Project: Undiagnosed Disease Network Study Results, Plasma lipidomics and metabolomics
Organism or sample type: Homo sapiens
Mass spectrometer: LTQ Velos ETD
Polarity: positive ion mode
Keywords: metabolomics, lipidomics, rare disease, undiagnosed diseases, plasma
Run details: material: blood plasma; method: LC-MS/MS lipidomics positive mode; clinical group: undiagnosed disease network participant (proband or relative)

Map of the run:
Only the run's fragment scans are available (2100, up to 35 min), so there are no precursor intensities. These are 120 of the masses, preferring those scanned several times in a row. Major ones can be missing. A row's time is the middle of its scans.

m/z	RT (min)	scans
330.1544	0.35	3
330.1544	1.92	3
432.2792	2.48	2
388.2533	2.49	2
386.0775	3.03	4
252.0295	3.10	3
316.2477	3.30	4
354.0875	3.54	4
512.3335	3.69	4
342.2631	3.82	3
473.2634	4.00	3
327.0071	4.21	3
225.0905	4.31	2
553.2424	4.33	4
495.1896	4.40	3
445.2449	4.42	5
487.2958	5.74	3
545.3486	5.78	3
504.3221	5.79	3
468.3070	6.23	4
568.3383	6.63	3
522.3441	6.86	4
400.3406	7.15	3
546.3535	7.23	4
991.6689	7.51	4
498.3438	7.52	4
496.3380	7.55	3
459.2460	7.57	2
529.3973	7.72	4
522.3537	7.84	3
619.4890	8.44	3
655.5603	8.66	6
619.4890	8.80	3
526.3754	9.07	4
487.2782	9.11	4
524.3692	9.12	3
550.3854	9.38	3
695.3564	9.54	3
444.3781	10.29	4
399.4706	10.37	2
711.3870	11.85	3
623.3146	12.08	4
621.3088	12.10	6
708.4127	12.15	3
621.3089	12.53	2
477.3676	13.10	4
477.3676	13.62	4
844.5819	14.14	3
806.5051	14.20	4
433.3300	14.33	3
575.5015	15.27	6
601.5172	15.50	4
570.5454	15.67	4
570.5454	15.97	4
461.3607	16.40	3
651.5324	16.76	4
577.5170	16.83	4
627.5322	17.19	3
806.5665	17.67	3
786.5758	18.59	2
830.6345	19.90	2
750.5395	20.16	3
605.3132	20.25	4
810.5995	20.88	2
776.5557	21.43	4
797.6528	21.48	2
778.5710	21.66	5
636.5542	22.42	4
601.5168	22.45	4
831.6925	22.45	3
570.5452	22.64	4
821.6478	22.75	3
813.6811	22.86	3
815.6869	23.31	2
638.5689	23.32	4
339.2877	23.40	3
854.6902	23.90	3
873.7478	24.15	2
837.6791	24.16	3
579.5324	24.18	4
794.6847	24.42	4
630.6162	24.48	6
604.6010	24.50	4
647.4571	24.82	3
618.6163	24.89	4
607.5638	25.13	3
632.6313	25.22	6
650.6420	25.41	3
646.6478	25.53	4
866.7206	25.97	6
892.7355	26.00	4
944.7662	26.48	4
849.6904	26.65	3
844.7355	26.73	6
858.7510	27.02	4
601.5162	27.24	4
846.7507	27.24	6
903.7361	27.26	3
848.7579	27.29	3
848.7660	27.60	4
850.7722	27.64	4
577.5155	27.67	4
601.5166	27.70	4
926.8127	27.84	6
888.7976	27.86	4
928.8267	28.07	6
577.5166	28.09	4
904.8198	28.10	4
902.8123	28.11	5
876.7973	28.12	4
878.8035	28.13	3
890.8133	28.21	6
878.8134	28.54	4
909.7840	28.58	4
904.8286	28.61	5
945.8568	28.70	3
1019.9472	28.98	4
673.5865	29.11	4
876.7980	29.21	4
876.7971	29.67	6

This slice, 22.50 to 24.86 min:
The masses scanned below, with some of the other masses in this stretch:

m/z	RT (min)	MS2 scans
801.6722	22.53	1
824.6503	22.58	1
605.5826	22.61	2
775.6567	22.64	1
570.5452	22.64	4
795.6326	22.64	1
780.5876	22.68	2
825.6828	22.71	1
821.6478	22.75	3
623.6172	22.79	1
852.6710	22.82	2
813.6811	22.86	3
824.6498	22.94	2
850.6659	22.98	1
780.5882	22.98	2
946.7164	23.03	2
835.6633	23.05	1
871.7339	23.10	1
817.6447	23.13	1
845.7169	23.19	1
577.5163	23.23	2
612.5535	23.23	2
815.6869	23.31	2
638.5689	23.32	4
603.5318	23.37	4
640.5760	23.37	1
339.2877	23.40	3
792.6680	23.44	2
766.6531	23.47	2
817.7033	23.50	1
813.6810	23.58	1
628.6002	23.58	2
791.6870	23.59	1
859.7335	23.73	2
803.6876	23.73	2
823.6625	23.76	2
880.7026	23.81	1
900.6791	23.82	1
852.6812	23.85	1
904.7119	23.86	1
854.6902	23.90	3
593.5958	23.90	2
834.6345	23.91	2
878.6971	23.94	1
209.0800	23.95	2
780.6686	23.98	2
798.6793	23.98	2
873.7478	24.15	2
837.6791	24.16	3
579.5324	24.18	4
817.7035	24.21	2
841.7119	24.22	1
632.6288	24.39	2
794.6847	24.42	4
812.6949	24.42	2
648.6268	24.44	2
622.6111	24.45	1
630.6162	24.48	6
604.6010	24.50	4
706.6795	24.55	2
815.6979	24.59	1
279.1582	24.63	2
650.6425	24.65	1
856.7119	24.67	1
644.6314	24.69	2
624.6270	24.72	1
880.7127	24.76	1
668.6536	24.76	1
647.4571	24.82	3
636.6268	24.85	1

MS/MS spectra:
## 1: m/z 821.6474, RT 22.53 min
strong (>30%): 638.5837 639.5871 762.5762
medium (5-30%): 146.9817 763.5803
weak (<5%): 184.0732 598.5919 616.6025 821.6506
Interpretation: Assigned product ions: 762.5762 C43H82NNaO6P+, 146.9817 C2H5NaO4P+. C46H91N2NaO6P+; most likely C46H91N2O6P as [M+Na]+. No structure assigned. Class: Sphingolipids.

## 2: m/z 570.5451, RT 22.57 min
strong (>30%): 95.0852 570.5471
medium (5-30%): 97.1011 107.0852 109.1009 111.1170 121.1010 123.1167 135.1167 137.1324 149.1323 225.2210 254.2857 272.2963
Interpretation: Best ion formula, uncertain: C35H72NO4+. A better scan would help confirm this.

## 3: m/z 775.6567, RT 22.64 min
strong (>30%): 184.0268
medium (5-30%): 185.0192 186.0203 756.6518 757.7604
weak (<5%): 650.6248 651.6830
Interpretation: Best ion formula, uncertain: C44H90N2O6P+. What was isolated is the M+2 isotope of that ion.

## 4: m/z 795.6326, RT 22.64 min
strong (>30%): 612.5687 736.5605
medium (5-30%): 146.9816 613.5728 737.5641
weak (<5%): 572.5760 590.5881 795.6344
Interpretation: Assigned product ions: 736.5605 C41H80NNaO6P+, 146.9816 C2H5NaO4P+. C44H89N2NaO6P+; most likely C44H89N2O6P as [M+Na]+. No structure assigned.

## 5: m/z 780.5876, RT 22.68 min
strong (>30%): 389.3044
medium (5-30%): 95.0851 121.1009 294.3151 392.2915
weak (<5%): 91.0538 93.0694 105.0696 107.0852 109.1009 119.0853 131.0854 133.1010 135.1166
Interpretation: Fragment formulas: 392.2915 C20H43NO4P+, 389.3044 C25H41O3+. Ion formula C45H83NO7P+; adduct and structure open. Class: Glycerophospholipids.

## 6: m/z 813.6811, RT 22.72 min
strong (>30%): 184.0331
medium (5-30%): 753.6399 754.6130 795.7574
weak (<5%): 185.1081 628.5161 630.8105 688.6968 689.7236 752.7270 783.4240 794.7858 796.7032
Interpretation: Ion formula C47H94N2O6P+; adduct and structure open. A better scan would help confirm this. Much of the strong signal is not assigned to this ion.

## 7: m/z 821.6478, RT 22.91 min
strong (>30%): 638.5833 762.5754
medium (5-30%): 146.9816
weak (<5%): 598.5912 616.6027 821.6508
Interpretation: Fragment formulas: 762.5754 C43H82NNaO6P+, 146.9816 C2H5NaO4P+. C46H91N2NaO6P+; most likely C46H91N2O6P as [M+Na]+. No structure assigned. Class: Sphingolipids.

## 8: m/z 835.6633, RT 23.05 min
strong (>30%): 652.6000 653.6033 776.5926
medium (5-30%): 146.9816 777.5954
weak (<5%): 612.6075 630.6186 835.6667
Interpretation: Fragments: 776.5926 C44H84NNaO6P+, 146.9816 C2H5NaO4P+. C47H93N2NaO6P+; most likely C47H93N2O6P as [M+Na]+. No structure assigned.

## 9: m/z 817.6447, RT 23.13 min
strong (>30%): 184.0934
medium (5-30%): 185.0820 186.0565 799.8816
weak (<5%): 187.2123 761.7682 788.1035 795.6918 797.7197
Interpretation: Best ion formula, uncertain: C46H91NO8P+. What was isolated is the M+1 isotope of that ion.

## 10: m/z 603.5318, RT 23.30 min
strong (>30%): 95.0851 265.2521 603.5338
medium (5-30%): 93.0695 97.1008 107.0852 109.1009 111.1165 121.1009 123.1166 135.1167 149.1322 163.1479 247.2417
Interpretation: Peaks explained: 265.2521 C18H33O+, 135.1167 C10H15+, 95.0851 C7H11+. Ion formula C39H71O4+; adduct and structure open. Class: Glycerolipids.

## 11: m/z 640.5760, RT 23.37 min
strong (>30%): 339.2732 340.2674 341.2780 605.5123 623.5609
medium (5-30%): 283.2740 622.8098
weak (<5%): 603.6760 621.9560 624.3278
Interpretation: Best ion formula, uncertain: C39H76NO5+. What was isolated is the M+2 isotope of that ion.

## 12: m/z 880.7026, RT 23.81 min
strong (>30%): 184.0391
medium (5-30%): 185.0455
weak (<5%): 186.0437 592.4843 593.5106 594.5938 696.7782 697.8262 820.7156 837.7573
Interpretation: Tentatively the lipid PC 44:3 (C52H98NO8P, [M+H-H2O]+). What was isolated is the M+2 isotope of that ion.

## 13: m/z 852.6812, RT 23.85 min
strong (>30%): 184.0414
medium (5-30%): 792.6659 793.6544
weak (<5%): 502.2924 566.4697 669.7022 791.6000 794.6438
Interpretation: Best ion formula, uncertain: C50H95NO7P+. A better scan would help confirm this.

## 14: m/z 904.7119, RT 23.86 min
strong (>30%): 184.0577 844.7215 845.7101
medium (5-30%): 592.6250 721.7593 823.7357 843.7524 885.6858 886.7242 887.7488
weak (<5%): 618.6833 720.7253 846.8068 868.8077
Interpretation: Best ion formula, uncertain: C54H99NO7P+. A better scan would help confirm this.

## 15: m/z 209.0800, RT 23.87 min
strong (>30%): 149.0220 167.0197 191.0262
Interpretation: Best ion formula, uncertain: C11H13O4+. A better scan would help confirm this. Much of the strong signal is not assigned to this ion.

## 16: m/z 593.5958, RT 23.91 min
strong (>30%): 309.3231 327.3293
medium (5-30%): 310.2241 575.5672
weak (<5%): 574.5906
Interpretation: Best ion formula, uncertain: C38H77N2O2+. A better scan would help confirm this. Much of the strong signal is not assigned to this ion.

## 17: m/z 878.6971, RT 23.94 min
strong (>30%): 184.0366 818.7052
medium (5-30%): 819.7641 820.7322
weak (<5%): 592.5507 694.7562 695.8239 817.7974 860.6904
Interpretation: Probably PC O-44:5, C52H96NO7P, as [M+H]+. A better scan would help confirm this.

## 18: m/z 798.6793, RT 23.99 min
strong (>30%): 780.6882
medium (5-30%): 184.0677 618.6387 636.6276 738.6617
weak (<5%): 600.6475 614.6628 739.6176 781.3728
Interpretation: Best ion formula, uncertain: C47H92NO8+. Much of the strong signal is not assigned to this ion.

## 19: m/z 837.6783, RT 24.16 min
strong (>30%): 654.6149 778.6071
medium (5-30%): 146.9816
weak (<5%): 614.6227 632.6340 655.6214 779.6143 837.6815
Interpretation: Peaks explained: 778.6071 C44H86NNaO6P+, 146.9816 C2H5NaO4P+. Probably SM 42:1;O2, C47H95N2O6P, as [M+Na]+.

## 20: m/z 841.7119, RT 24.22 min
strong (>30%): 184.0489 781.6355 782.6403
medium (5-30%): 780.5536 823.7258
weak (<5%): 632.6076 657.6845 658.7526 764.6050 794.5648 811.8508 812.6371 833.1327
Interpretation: Tentatively the lipid SM 44:2;O2 (C49H97N2O6P, [M+H]+).

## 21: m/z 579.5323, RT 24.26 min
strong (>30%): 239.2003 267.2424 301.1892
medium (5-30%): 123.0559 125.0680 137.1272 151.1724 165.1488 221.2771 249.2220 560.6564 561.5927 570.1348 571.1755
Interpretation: Ion formula C37H71O4+; adduct and structure open. A better scan would help confirm this.

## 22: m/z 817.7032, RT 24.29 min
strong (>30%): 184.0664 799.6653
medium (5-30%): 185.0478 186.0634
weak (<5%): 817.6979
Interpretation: Best ion formula, uncertain: C47H96N2O6P+. What was isolated is the M+2 isotope of that ion.

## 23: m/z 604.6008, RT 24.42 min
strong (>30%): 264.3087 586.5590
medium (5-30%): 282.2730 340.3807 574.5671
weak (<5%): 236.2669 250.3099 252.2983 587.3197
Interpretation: Ion formula C40H78NO2+; adduct and structure open. A better scan would help confirm this. Much of the strong signal is not assigned to this ion.

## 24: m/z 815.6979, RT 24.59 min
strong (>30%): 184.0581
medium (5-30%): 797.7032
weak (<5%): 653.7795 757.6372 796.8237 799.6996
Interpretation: Best ion formula, uncertain: C47H96N2O6P+. Much of the strong signal is not assigned to this ion.

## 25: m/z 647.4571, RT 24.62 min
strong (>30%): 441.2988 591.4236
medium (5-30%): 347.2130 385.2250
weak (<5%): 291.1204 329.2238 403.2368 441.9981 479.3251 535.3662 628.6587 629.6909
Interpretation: Best ion formula, uncertain: C42H64O3P+. A better scan would help confirm this.

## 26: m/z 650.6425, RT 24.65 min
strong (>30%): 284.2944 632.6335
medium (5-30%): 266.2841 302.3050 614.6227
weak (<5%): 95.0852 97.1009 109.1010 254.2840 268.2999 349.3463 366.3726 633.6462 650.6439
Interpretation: Fragments: 632.6335 C42H82NO2+, 614.6227 C42H80NO+, 302.3050 C18H40NO2+, 284.2944 C18H38NO+, 266.2841 C18H36N+. Tentatively the lipid Cer 42:1;O2 (C42H83NO3, [M+H]+).

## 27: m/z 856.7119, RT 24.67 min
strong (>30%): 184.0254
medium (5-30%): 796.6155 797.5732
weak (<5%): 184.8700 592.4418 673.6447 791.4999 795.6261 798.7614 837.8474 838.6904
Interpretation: Best ion formula, uncertain: C50H99NO7P+. A better scan would help confirm this.

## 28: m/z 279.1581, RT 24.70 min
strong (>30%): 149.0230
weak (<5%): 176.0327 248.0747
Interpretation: C16H23O4+; most likely C16H22O4 as [M+H]+. No structure assigned.
Possible structures for C16H22O4 [M+H]+ (probability):
- Dibutyl phthalate, CCCCOC(=O)c1ccccc1C(=O)OCCCC (0.27)
- Diisobutyl phthalate, CC(C)COC(=O)c1ccccc1C(=O)OCC(C)C (0.08)
- Octyl hydrogen phthalate, CCCCCCCCOC(=O)c1ccccc1C(=O)O (0.07)
- MEHP, CCCCC(CC)COC(=O)c1ccccc1C(=O)O (0.05)
- other (0.53)

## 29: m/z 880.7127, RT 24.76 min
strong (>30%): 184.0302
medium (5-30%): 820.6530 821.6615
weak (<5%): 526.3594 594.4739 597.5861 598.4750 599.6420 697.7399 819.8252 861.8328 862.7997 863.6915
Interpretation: Probably PC O-44:4, C52H98NO7P, as [M+H]+. A better scan would help confirm this.

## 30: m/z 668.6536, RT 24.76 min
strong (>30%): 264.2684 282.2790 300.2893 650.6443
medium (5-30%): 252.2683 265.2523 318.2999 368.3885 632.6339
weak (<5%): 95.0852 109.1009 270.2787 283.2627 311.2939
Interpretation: Assigned product ions: 650.6443 C42H84NO3+, 300.2893 C18H38NO2+, 282.2790 C18H36NO+. Probably Cer 42:0;O3, C42H85NO4, as [M+H]+.

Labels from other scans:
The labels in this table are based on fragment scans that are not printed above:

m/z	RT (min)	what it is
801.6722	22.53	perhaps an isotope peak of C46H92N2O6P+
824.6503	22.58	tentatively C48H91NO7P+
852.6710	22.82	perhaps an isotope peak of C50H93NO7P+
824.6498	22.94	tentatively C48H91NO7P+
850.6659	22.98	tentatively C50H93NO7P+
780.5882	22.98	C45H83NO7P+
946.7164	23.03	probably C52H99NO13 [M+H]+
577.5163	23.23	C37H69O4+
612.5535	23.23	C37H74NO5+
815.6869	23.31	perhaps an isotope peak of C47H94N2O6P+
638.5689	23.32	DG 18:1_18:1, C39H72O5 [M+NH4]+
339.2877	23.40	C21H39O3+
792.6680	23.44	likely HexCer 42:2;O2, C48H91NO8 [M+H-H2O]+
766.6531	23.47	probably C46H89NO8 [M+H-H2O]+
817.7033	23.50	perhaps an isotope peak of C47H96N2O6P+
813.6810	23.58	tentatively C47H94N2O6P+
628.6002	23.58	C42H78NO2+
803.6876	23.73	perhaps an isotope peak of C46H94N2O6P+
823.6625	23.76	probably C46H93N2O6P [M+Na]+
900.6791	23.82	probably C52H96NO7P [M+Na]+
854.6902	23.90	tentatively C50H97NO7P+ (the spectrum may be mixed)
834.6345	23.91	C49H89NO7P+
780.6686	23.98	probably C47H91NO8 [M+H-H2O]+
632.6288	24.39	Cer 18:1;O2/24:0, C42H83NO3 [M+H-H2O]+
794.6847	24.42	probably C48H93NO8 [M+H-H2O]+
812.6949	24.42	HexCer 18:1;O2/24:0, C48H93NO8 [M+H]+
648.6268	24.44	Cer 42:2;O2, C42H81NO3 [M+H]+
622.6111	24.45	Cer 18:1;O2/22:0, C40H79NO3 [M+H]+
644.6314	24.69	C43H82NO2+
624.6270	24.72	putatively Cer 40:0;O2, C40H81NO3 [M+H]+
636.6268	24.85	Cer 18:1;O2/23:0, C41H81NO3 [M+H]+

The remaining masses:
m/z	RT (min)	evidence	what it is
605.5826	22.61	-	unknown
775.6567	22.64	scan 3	perhaps an isotope peak of C44H90N2O6P+
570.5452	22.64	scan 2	tentatively C35H72NO4+
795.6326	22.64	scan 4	probably C44H89N2O6P [M+Na]+
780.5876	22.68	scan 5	C45H83NO7P+
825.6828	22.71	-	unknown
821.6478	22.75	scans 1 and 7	probably C46H91N2O6P [M+Na]+
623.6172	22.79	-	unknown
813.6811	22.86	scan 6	probably C47H94N2O6P+ (the spectrum may be mixed)
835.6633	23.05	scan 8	probably C47H93N2O6P [M+Na]+
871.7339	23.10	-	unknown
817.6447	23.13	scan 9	perhaps an isotope peak of C46H91NO8P+
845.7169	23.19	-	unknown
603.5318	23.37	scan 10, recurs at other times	C39H71O4+ (perhaps background, or a peak's tail)
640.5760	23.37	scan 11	perhaps an isotope peak of C39H76NO5+
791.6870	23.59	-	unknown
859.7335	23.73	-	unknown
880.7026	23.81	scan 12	perhaps an isotope peak of C52H97NO7P+
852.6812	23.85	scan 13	tentatively C50H95NO7P+
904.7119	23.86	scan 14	tentatively C54H99NO7P+
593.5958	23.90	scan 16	tentatively C38H77N2O2+ (the spectrum may be mixed)
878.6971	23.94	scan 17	likely PC O-44:5, C52H96NO7P [M+H]+
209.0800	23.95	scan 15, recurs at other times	tentatively C11H13O4+ (the spectrum may be mixed) (perhaps background, or a peak's tail)
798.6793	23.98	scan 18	tentatively C47H92NO8+ (the spectrum may be mixed)
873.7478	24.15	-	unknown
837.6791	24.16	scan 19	likely SM 42:1;O2, C47H95N2O6P [M+Na]+
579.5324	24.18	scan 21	probably C37H71O4+
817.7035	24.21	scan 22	perhaps an isotope peak of C47H96N2O6P+
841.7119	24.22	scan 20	tentatively SM 44:2;O2, C49H97N2O6P [M+H]+
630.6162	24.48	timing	probably [M+H-H2O]+ of the molecule that gives 648.6268 (Cer 42:2;O2)
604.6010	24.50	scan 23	probably C40H78NO2+ (the spectrum may be mixed)
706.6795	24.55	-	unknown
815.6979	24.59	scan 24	tentatively C47H96N2O6P+ (the spectrum may be mixed)
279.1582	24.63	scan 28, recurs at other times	probably C16H22O4 [M+H]+ (perhaps background, or a peak's tail)
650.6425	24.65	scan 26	tentatively Cer 42:1;O2, C42H83NO3 [M+H]+
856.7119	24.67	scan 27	tentatively C50H99NO7P+
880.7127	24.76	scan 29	likely PC O-44:4, C52H98NO7P [M+H]+
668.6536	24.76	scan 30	likely Cer 42:0;O3, C42H85NO4 [M+H]+
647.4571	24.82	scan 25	tentatively C42H64O3P+

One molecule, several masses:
- At 24.44 min, 2 masses probably come from one molecule, Cer 42:2;O2 (C42H81NO3): 648.6268 [M+H]+ and 630.6162 [M+H-H2O]+.